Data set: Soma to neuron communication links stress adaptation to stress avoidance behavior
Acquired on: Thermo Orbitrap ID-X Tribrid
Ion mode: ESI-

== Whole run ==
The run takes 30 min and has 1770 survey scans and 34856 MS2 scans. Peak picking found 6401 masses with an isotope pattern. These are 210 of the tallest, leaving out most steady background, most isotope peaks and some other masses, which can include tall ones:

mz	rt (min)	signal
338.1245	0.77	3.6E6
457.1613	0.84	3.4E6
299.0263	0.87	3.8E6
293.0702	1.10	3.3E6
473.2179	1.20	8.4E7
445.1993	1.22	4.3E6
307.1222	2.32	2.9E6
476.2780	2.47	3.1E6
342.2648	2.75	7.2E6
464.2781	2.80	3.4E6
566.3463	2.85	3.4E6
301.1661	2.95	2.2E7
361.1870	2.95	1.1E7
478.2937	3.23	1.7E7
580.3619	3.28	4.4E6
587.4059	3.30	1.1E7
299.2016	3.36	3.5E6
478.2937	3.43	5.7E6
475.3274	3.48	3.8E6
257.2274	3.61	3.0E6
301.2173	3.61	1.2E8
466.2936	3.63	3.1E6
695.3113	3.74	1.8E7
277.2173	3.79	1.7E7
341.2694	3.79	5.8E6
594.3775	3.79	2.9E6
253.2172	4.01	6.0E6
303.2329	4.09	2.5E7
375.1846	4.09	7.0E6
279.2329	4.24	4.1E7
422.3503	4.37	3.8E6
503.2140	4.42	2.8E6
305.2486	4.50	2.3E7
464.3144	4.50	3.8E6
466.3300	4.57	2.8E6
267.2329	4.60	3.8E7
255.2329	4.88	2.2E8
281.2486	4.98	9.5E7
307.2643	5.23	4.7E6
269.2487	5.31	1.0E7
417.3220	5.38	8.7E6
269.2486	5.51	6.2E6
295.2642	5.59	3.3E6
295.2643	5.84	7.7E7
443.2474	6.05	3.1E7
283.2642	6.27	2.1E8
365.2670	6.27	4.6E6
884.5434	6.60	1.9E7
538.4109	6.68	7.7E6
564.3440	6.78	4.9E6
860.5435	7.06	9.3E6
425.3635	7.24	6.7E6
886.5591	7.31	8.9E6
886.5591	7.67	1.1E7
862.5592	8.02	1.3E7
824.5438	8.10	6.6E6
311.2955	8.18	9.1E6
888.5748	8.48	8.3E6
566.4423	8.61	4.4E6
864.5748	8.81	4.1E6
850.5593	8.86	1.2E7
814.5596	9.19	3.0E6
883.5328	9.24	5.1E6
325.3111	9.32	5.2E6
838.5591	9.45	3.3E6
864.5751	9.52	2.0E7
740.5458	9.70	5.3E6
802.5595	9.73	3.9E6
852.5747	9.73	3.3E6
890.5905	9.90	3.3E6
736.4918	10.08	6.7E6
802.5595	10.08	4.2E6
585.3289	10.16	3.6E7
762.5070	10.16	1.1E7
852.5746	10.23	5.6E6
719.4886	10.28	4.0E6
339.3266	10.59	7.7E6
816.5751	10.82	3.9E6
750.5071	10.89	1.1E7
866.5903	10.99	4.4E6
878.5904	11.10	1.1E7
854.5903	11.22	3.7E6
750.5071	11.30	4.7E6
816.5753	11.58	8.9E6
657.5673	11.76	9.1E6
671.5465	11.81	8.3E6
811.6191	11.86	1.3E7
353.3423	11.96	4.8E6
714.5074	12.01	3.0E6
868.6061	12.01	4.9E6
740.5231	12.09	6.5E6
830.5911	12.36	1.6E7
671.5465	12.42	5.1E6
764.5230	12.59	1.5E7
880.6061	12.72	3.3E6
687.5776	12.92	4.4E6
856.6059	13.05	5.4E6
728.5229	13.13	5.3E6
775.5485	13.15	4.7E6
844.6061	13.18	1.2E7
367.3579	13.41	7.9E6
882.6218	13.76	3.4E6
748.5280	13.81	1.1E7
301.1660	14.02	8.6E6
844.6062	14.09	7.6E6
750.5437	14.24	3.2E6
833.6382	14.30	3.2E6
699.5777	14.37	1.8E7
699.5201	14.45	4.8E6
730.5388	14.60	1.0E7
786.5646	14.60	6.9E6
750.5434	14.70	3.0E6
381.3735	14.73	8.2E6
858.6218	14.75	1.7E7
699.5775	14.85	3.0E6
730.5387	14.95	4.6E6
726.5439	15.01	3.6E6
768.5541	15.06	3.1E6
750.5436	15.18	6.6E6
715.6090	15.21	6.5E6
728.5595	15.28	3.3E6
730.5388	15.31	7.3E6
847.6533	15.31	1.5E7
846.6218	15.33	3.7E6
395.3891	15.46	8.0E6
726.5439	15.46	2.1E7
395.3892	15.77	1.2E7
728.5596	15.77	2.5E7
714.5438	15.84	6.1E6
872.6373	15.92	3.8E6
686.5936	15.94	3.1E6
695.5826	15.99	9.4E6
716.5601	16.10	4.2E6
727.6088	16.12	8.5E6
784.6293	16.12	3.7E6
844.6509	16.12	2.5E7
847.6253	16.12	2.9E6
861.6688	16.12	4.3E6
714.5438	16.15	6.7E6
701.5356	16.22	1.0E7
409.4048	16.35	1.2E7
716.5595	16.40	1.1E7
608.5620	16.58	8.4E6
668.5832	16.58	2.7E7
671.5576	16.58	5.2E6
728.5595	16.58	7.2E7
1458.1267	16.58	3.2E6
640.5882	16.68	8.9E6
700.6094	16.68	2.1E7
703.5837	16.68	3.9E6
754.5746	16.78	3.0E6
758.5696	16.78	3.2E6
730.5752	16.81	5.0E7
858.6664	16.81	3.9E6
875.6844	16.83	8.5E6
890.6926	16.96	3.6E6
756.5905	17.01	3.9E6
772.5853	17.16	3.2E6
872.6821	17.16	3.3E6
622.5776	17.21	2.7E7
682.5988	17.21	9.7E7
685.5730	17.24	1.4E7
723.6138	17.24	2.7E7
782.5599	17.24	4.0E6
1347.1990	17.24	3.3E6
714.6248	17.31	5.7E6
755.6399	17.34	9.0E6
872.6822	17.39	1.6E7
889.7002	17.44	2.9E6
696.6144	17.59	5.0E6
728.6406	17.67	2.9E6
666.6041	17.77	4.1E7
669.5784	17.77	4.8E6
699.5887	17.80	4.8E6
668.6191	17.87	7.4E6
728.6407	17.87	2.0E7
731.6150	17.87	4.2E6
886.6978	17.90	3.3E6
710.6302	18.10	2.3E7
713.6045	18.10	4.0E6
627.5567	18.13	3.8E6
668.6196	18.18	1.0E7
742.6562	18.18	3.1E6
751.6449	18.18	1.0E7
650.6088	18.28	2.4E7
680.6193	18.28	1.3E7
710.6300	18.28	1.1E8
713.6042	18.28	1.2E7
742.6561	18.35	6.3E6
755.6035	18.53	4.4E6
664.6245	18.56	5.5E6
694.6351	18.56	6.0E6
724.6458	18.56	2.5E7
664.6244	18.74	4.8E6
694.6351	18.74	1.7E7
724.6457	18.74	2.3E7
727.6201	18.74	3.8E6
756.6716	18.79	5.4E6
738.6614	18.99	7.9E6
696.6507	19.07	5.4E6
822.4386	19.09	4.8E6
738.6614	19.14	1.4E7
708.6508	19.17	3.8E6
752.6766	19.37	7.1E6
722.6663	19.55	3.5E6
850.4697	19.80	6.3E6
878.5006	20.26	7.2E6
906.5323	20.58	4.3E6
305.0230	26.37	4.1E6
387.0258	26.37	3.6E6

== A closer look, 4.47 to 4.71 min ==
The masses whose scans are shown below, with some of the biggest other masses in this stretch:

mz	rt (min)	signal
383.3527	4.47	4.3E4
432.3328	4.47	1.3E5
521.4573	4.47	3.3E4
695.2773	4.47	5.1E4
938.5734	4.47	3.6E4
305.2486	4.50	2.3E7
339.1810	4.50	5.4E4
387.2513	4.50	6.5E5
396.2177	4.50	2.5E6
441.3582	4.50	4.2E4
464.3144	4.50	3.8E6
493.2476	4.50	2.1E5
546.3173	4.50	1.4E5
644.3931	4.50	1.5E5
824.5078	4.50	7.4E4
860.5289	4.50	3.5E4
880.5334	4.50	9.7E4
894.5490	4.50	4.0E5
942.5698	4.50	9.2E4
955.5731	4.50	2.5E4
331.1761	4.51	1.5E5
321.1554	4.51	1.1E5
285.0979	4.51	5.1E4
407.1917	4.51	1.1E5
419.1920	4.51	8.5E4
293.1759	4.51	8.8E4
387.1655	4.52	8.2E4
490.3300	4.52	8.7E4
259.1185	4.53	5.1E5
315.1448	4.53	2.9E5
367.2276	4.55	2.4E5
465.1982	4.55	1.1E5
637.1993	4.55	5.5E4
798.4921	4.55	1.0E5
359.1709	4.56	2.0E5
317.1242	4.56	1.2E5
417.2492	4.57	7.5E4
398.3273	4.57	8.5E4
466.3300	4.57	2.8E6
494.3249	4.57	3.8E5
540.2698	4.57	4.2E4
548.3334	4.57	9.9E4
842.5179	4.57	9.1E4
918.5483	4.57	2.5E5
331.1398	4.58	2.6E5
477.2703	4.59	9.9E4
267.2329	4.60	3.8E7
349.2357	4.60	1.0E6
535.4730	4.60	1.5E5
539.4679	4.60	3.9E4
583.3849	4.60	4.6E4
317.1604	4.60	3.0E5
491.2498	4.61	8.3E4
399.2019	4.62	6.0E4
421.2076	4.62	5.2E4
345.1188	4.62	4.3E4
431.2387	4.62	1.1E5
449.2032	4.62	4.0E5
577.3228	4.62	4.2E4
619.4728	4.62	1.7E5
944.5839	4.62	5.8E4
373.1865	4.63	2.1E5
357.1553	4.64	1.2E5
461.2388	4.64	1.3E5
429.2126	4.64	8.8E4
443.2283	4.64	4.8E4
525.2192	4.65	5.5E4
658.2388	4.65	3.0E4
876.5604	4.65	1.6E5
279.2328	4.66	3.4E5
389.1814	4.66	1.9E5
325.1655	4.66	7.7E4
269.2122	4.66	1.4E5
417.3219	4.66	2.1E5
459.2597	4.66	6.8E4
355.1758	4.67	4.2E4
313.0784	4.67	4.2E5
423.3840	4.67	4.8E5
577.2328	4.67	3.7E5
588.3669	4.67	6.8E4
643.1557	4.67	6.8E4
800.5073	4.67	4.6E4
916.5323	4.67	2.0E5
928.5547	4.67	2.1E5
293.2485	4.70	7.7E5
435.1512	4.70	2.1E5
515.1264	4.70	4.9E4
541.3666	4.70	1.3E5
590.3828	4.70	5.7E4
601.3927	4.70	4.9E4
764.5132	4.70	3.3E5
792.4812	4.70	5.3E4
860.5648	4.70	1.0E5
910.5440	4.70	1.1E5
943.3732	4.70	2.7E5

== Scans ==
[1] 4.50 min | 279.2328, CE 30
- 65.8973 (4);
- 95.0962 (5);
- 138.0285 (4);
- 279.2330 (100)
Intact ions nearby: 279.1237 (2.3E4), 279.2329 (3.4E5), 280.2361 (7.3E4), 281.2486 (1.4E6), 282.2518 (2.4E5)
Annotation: The ion is C18H31O2-. This scan alone may not settle the call.

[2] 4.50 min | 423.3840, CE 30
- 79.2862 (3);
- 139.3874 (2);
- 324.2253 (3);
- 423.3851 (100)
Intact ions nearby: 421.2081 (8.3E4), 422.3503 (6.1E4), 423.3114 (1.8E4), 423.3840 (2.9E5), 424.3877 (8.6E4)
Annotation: Tentative composition C27H51O3-. This scan alone may not settle the call.

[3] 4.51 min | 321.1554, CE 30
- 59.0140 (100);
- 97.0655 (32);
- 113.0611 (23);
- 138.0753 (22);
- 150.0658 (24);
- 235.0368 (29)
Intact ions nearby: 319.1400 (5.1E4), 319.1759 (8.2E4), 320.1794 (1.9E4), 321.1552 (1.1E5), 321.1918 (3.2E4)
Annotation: Tentative composition C14H25O8-. Estimated probability 0.89.
Peaks: 113.0611 C6H9O2-; 97.0655 C6H9O-; 59.0140 C2H3O2-

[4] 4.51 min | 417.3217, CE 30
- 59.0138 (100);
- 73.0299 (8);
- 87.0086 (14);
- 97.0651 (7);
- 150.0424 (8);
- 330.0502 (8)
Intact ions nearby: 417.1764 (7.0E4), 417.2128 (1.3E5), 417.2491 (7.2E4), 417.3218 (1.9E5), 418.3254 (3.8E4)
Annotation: Tentative composition C23H45O6-. Estimated probability 0.65. The spectrum may be mixed.
Peaks: 97.0651 C6H9O-; 87.0086 C3H3O3-; 73.0299 C3H5O2-; 59.0138 C2H3O2-

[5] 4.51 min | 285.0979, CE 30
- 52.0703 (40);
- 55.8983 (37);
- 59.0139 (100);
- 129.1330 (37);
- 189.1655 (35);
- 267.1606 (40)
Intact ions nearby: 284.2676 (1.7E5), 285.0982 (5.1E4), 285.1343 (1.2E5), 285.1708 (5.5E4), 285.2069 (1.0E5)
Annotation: Tentative composition C13H17O7-. This scan alone may not settle the call. The spectrum may be mixed.

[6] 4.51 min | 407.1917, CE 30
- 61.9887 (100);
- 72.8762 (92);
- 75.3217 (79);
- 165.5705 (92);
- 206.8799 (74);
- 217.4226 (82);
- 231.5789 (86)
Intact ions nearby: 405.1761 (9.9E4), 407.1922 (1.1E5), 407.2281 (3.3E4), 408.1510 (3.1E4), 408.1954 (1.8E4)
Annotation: Tentative composition C18H31O10-. This scan alone may not settle the call. Much of the strong signal is not assigned to this ion.

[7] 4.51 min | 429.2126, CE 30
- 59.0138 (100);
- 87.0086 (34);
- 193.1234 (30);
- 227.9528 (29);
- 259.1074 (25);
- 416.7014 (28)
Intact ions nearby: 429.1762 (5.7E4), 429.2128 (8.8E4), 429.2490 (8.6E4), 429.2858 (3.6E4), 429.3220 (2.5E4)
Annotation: Tentative composition C21H33O9-. This scan alone may not settle the call. Estimated probability 0.89. The spectrum may be mixed.
Peaks: 193.1234 C12H17O2-; 87.0086 C3H3O3-; 59.0138 C2H3O2-

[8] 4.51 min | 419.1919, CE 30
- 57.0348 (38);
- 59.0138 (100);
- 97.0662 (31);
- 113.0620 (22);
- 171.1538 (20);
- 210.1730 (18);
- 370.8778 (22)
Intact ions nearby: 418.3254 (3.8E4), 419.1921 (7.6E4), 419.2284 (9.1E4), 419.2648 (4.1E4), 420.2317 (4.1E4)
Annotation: The ion is C19H31O10-. This scan alone may not settle the call. Estimated probability 0.93. The spectrum may be mixed.
Peaks: 97.0662 C6H9O-; 59.0138 C2H3O2-; 57.0348 C3H5O-

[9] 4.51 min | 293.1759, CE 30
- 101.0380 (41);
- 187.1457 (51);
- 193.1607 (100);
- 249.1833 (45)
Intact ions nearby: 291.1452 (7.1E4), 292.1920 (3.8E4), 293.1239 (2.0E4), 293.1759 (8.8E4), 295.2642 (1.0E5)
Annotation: Likely formula C17H26O4 ([M-H]-, ion C17H25O4-).

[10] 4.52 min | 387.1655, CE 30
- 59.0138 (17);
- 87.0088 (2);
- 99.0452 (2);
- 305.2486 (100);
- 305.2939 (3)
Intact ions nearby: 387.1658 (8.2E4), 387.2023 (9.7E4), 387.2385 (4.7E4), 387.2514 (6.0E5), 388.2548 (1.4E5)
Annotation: Tentative composition C18H27O9-. This scan alone may not settle the call. Much of the strong signal is not assigned to this ion. The spectrum may be mixed.

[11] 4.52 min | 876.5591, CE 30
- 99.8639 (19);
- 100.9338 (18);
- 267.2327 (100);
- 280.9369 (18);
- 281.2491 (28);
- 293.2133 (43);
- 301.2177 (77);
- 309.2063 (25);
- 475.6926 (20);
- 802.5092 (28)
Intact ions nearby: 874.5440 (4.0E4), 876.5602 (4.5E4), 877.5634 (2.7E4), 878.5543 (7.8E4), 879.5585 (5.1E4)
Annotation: Likely formula C44H82NO11P ([M+HCOO]-, ion C45H83NO13P-). This scan alone may not settle the call. Estimated probability 0.71.
Peaks: 309.2063 C18H29O4-; 301.2177 C20H29O2-; 281.2491 C18H33O2-; 267.2327 C17H31O2-

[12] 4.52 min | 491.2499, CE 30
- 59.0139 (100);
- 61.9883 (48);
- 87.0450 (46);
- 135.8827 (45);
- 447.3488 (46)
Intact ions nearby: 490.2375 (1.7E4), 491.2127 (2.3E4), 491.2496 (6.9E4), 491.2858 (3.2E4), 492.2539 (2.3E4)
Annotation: Tentative composition C23H39O11-. This scan alone may not settle the call. Estimated probability 0.78.
Peaks: 87.0450 C4H7O2-; 59.0139 C2H3O2-

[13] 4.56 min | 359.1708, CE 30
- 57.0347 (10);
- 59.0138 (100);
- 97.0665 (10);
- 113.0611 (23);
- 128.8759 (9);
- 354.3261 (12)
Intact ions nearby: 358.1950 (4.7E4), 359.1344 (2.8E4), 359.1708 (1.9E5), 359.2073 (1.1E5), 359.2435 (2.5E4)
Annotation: The ion is C17H27O8-. Estimated probability 0.99.
Peaks: 113.0611 C6H9O2-; 97.0665 C6H9O-; 59.0138 C2H3O2-; 57.0347 C3H5O-

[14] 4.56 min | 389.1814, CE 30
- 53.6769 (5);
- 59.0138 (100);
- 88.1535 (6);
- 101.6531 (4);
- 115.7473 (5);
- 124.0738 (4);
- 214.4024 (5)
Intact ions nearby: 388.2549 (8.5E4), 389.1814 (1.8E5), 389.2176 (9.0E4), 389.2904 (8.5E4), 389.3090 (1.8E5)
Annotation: The ion is C18H29O9-. This scan alone may not settle the call. Estimated probability 0.97. The spectrum may be mixed.
Peaks: 59.0138 C2H3O2-

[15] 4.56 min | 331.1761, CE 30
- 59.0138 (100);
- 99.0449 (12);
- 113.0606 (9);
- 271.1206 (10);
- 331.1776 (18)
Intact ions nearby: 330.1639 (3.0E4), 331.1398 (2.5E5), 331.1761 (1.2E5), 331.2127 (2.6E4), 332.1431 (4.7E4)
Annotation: The ion is C16H27O7-. Estimated probability 0.98.
Peaks: 331.1776 C16H27O7- precursor; 113.0606 C6H9O2-; 99.0449 C5H7O2-; 59.0138 C2H3O2-

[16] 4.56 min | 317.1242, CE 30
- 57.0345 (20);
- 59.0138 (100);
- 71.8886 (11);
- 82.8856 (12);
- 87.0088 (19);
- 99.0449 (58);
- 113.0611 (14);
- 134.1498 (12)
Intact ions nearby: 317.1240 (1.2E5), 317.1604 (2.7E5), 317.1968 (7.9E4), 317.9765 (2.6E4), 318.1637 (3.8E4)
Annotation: Tentative composition C14H21O8-. Estimated probability 0.57. The spectrum may be mixed.
Peaks: 113.0611 C6H9O2-; 99.0449 C5H7O2-; 87.0088 C3H3O3-; 59.0138 C2H3O2-; 57.0345 C3H5O-

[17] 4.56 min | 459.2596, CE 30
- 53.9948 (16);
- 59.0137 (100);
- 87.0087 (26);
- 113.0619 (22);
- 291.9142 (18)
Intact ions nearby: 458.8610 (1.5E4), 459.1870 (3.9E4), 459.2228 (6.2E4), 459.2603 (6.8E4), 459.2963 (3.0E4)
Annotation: Tentative composition C23H39O9-. Estimated probability 0.58. The spectrum may be mixed.
Peaks: 87.0087 C3H3O3-; 59.0137 C2H3O2-

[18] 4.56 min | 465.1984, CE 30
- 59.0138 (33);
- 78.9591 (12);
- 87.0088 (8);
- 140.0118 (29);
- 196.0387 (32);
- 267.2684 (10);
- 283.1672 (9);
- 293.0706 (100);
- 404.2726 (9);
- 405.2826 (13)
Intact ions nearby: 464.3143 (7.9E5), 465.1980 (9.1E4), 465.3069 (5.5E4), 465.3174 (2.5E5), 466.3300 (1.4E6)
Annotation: Unassigned. The spectrum may be mixed.

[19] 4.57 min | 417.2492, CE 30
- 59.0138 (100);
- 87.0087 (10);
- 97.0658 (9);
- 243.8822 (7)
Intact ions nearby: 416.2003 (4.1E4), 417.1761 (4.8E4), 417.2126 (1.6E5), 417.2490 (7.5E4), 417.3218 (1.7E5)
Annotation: Tentative composition C21H37O8-. Estimated probability 0.82. The spectrum may be mixed.
Peaks: 97.0658 C6H9O-; 87.0087 C3H3O3-; 59.0138 C2H3O2-

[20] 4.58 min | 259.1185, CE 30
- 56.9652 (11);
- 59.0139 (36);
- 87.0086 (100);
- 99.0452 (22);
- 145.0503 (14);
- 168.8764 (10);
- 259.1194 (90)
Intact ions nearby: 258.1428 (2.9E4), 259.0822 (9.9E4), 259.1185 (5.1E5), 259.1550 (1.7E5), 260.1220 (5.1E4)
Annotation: The ion is C12H19O6-. Estimated probability 0.99.
Peaks: 259.1194 C12H19O6- precursor; 145.0503 C6H9O4-; 99.0452 C5H7O2-; 87.0086 C3H3O3-; 59.0139 C2H3O2-

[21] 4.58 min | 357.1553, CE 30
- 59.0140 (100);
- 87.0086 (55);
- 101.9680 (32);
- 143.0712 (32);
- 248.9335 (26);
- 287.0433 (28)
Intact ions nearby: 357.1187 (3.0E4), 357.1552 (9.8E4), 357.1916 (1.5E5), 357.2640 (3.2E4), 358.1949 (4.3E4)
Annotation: The ion is C17H25O8-. Estimated probability 0.96.
Peaks: 143.0712 C7H11O3-; 87.0086 C3H3O3-; 59.0140 C2H3O2-

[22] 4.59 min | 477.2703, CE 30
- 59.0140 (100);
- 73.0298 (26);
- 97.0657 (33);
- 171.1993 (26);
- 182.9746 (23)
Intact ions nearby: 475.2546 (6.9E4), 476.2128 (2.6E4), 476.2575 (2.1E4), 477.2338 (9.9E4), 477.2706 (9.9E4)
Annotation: The ion is C23H41O10-. Another ion of the same compound would help confirm this. Estimated probability 0.91.
Peaks: 97.0657 C6H9O-; 73.0298 C3H5O2-; 59.0140 C2H3O2-

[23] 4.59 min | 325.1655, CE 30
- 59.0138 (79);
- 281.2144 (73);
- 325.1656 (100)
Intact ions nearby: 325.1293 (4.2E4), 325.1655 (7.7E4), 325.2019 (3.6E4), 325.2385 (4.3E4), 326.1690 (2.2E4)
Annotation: The ion is C17H25O6-. Another ion of the same compound would help confirm this. Estimated probability 0.95.
Peaks: 325.1656 C17H25O6- precursor; 59.0138 C2H3O2-

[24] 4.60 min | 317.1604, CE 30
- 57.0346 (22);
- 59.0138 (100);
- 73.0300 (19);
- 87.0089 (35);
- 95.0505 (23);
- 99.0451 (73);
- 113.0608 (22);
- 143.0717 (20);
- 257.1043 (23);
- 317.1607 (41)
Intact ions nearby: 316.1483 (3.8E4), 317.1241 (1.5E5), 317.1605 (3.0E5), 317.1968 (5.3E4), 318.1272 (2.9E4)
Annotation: The ion is C15H25O7-. Estimated probability 0.92.
Peaks: 317.1607 C15H25O7- precursor; 143.0717 C7H11O3-; 113.0608 C6H9O2-; 99.0451 C5H7O2-; 95.0505 C6H7O-; 87.0089 C3H3O3-; 73.0300 C3H5O2-; 59.0138 C2H3O2-; 57.0346 C3H5O-

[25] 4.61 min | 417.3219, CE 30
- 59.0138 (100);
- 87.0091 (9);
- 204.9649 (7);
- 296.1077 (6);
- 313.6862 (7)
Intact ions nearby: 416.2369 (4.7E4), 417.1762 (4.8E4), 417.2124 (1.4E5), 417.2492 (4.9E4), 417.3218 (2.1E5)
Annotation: The ion is C23H45O6-. Estimated probability 0.91.
Peaks: 87.0091 C3H3O3-; 59.0138 C2H3O2-

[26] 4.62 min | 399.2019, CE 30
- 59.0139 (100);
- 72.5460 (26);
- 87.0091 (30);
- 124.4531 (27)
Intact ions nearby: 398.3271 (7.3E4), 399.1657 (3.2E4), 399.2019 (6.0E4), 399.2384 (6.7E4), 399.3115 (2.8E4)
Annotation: The ion is C20H31O8-. Estimated probability 0.96. The spectrum may be mixed.
Peaks: 87.0091 C3H3O3-; 59.0139 C2H3O2-

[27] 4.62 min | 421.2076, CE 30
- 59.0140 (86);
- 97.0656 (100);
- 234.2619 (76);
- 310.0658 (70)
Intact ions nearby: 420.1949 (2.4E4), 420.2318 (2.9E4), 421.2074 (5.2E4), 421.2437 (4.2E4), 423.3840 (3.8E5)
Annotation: Tentative composition C19H33O10-. Estimated probability 0.54.
Peaks: 97.0656 C6H9O-; 59.0140 C2H3O2-

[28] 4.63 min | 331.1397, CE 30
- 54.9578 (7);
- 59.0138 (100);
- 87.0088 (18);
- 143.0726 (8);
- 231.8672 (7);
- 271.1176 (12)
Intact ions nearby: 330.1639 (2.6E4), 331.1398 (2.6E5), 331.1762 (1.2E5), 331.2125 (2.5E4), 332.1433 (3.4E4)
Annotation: The ion is C15H23O8-. Estimated probability 0.99.
Peaks: 87.0088 C3H3O3-; 59.0138 C2H3O2-

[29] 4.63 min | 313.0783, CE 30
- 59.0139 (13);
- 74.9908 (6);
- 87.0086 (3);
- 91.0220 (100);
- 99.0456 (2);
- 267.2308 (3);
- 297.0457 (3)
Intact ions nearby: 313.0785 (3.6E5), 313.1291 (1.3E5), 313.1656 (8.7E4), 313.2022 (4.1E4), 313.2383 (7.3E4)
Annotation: Formula candidates: C11H21O6S2-, score 0.89. The first would be C11H22O6S2 as [M-H]-. Assuming C11H21O6S2-: assigned ions: 91.0220 C3H7OS-, 74.9908 C2H3OS-, 59.0139 C2H3O2-.

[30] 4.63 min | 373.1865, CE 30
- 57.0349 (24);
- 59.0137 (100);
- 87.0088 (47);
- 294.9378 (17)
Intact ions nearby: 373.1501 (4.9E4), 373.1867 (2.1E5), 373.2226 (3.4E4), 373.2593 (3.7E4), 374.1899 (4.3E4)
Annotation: The ion is C18H29O8-. Estimated probability 0.98.
Peaks: 87.0088 C3H3O3-; 59.0137 C2H3O2-; 57.0349 C3H5O-

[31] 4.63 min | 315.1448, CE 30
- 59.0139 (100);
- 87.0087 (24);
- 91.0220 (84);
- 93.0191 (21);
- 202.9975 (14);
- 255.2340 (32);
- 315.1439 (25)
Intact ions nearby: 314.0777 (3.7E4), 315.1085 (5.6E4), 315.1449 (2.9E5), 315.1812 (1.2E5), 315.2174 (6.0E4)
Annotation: The ion is C15H23O7-. Another ion of the same compound would help confirm this. Estimated probability 0.91.
Peaks: 315.1439 C15H23O7- precursor; 93.0191 C2H5O4-; 87.0087 C3H3O3-; 59.0139 C2H3O2-

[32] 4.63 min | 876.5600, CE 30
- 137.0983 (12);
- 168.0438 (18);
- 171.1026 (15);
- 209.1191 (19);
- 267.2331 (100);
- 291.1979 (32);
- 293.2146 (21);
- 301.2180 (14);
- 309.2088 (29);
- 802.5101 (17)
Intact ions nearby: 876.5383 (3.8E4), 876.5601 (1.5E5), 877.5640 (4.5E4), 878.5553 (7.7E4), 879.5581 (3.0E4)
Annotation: Tentative composition C45H83NO13P-. Estimated probability 0.63.
Peaks: 301.2180 C20H29O2-; 293.2146 C21H27N-•; 267.2331 C17H31O2-; 209.1191 C12H17O3-; 171.1026 C9H15O3-; 168.0438 C4H11NO4P-

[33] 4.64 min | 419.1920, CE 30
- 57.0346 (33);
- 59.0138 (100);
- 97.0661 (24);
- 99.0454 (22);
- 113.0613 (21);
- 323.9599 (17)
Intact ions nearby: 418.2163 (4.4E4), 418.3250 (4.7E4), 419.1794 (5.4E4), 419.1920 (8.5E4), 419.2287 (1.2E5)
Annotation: The ion is C19H31O10-. This scan alone may not settle the call. Estimated probability 0.95. The spectrum may be mixed.
Peaks: 113.0613 C6H9O2-; 99.0454 C5H7O2-; 97.0661 C6H9O-; 59.0138 C2H3O2-; 57.0346 C3H5O-

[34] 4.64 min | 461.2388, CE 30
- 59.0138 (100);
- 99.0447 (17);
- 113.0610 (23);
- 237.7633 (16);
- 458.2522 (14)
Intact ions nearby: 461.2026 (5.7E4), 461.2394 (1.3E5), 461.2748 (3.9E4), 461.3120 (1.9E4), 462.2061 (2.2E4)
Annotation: The ion is C22H37O10-. Estimated probability 1.00.
Peaks: 113.0610 C6H9O2-; 99.0447 C5H7O2-; 59.0138 C2H3O2-

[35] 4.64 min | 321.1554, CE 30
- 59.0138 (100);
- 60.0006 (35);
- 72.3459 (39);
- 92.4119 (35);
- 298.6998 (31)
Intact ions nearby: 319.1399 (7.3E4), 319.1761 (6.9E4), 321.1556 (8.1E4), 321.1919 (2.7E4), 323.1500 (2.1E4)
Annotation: Tentative composition C14H25O8-. Estimated probability 0.66.
Peaks: 59.0138 C2H3O2-

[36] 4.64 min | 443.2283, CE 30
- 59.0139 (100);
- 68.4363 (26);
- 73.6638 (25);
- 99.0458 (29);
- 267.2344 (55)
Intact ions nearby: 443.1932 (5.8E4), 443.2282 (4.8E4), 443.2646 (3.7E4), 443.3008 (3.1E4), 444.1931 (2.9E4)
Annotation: The ion is C22H35O9-. Another ion of the same compound would help confirm this. Estimated probability 0.97. The spectrum may be mixed.
Peaks: 99.0458 C5H7O2-; 59.0139 C2H3O2-

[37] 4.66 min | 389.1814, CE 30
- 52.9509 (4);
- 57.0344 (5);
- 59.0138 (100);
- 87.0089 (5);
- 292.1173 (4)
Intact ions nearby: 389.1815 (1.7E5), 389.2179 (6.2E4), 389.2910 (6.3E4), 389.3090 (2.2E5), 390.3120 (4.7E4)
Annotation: The ion is C18H29O9-. Estimated probability 0.99.
Peaks: 87.0089 C3H3O3-; 59.0138 C2H3O2-; 57.0344 C3H5O-

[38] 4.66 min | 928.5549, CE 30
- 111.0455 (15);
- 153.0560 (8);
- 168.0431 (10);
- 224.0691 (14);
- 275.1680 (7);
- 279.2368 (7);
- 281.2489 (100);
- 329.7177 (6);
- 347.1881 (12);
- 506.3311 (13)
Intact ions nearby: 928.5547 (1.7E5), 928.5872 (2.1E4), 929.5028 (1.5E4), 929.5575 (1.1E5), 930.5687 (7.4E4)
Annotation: Unassigned.

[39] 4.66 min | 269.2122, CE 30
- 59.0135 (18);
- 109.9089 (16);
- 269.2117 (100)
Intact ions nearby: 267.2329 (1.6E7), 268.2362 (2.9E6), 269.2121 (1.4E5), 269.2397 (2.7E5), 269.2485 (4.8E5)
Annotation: The ion is C16H29O3-. This scan alone may not settle the call. Estimated probability 0.97. The spectrum may be mixed.
Peaks: 269.2117 C16H29O3- precursor; 59.0135 C2H3O2-

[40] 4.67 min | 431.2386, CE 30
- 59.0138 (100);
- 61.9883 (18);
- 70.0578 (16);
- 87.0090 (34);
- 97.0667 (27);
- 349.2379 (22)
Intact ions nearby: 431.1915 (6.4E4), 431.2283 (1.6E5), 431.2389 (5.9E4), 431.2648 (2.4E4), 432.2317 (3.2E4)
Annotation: Unknown. The spectrum may be mixed.

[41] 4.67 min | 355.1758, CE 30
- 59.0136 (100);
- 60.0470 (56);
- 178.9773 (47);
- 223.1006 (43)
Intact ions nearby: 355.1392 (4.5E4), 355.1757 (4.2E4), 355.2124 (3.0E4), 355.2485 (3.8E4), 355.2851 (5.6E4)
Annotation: Tentative composition C18H27O7-. The spectrum may be mixed.

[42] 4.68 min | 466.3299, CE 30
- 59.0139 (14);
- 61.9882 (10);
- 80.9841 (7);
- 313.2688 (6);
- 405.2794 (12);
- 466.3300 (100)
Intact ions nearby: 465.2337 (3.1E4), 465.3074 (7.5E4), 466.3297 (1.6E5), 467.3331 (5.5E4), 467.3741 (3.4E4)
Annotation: Tentative composition C23H49NO6P-.

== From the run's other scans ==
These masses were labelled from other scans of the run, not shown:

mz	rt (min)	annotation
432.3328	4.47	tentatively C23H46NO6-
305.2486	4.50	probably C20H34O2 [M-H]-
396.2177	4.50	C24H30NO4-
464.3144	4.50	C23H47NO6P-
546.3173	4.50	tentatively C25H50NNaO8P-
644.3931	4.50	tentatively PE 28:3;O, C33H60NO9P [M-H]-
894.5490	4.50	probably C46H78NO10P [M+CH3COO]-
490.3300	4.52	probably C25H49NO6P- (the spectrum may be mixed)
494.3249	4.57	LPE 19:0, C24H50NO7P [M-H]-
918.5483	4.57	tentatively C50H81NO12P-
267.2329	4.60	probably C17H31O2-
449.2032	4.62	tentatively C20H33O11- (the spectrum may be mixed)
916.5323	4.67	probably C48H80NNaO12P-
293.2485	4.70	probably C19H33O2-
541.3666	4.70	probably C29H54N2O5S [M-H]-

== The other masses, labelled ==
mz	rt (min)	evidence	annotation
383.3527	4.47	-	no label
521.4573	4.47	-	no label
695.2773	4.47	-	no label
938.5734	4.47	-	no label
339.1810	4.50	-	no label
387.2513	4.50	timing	probably [M-H+CH3COONa]- of the molecule that gives 305.2486 (C20H34O2)
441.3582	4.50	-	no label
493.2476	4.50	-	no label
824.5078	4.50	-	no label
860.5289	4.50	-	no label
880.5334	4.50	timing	probably [M+HCOO]- of the molecule that gives 894.5490 (C46H78NO10P)
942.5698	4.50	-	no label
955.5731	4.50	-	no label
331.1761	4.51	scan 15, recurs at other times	C16H27O7- (perhaps background, or a peak's tail)
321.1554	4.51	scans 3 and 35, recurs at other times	tentatively C14H25O8- (perhaps background, or a peak's tail)
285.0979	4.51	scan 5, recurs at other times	tentatively C13H17O7- (the spectrum may be mixed) (perhaps background, or a peak's tail)
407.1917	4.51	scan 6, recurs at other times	tentatively C18H31O10- (the spectrum may be mixed) (perhaps background, or a peak's tail)
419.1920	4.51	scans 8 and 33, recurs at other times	probably C19H31O10- (the spectrum may be mixed) (perhaps background, or a peak's tail)
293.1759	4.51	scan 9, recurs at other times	probably C17H26O4 [M-H]- (perhaps background, or a peak's tail)
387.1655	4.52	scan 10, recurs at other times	tentatively C18H27O9- (the spectrum may be mixed) (perhaps background, or a peak's tail)
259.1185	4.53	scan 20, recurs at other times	C12H19O6- (perhaps background, or a peak's tail)
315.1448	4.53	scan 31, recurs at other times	probably C15H23O7- (perhaps background, or a peak's tail)
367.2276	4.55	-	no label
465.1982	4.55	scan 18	no label
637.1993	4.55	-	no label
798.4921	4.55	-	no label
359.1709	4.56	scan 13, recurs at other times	C17H27O8- (perhaps background, or a peak's tail)
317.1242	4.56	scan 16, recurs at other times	tentatively C14H21O8- (the spectrum may be mixed) (perhaps background, or a peak's tail)
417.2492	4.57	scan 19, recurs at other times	tentatively C21H37O8- (the spectrum may be mixed) (perhaps background, or a peak's tail)
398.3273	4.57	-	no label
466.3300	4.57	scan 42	tentatively C23H49NO6P-
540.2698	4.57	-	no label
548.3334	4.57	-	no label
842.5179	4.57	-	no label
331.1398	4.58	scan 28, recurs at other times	C15H23O8- (perhaps background, or a peak's tail)
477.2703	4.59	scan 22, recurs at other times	probably C23H41O10- (perhaps background, or a peak's tail)
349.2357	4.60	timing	probably [M-H+CH3COONa]- of the molecule that gives 267.2329 (C17H32O2)
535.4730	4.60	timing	probably [2M-H]- of the molecule that gives 267.2329 (C17H32O2)
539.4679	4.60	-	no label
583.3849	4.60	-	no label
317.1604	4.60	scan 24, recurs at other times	C15H25O7- (perhaps background, or a peak's tail)
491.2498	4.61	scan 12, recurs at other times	tentatively C23H39O11- (perhaps background, or a peak's tail)
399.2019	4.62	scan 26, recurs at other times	C20H31O8- (the spectrum may be mixed) (perhaps background, or a peak's tail)
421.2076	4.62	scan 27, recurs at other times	tentatively C19H33O10- (perhaps background, or a peak's tail)
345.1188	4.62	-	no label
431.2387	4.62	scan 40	no label
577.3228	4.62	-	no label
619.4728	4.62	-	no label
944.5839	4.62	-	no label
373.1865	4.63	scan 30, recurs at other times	C18H29O8- (perhaps background, or a peak's tail)
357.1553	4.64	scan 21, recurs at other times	C17H25O8- (perhaps background, or a peak's tail)
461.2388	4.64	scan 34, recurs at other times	C22H37O10- (perhaps background, or a peak's tail)
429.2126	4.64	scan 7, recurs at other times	tentatively C21H33O9- (the spectrum may be mixed) (perhaps background, or a peak's tail)
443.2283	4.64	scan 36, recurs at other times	probably C22H35O9- (the spectrum may be mixed) (perhaps background, or a peak's tail)
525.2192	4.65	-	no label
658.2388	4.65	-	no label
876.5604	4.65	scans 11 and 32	probably C44H82NO11P [M+HCOO]-
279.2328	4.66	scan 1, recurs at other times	probably C18H31O2- (perhaps background, or a peak's tail)
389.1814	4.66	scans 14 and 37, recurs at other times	probably C18H29O9- (the spectrum may be mixed) (perhaps background, or a peak's tail)
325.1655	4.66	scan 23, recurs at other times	probably C17H25O6- (perhaps background, or a peak's tail)
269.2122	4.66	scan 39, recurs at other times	probably C16H29O3- (the spectrum may be mixed) (perhaps background, or a peak's tail)
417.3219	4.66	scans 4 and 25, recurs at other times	tentatively C23H45O6- (the spectrum may be mixed) (perhaps background, or a peak's tail)
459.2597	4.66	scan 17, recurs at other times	tentatively C23H39O9- (the spectrum may be mixed) (perhaps background, or a peak's tail)
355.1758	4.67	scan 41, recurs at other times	tentatively C18H27O7- (the spectrum may be mixed) (perhaps background, or a peak's tail)
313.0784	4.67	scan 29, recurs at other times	no label (perhaps background, or a peak's tail)
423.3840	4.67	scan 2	tentatively C27H51O3-
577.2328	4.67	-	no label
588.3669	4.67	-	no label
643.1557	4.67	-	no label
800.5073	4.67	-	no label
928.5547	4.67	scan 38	no label
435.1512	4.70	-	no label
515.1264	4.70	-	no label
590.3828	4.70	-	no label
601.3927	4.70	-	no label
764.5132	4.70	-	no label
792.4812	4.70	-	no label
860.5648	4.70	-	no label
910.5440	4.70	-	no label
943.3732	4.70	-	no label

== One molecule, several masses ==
- At 4.50 min, 2 masses probably come from one molecule, C20H34O2: 305.2486 [M-H]- and 387.2513 [M-H+CH3COONa]-.
- At 4.50 min, 2 masses probably come from one molecule, C46H78NO10P: 894.5490 [M+CH3COO]- and 880.5334 [M+HCOO]-.
- At 4.60 min, 3 masses probably come from one molecule, C17H32O2: 267.2329 [M-H]-, 349.2357 [M-H+CH3COONa]- and 535.4730 [2M-H]-.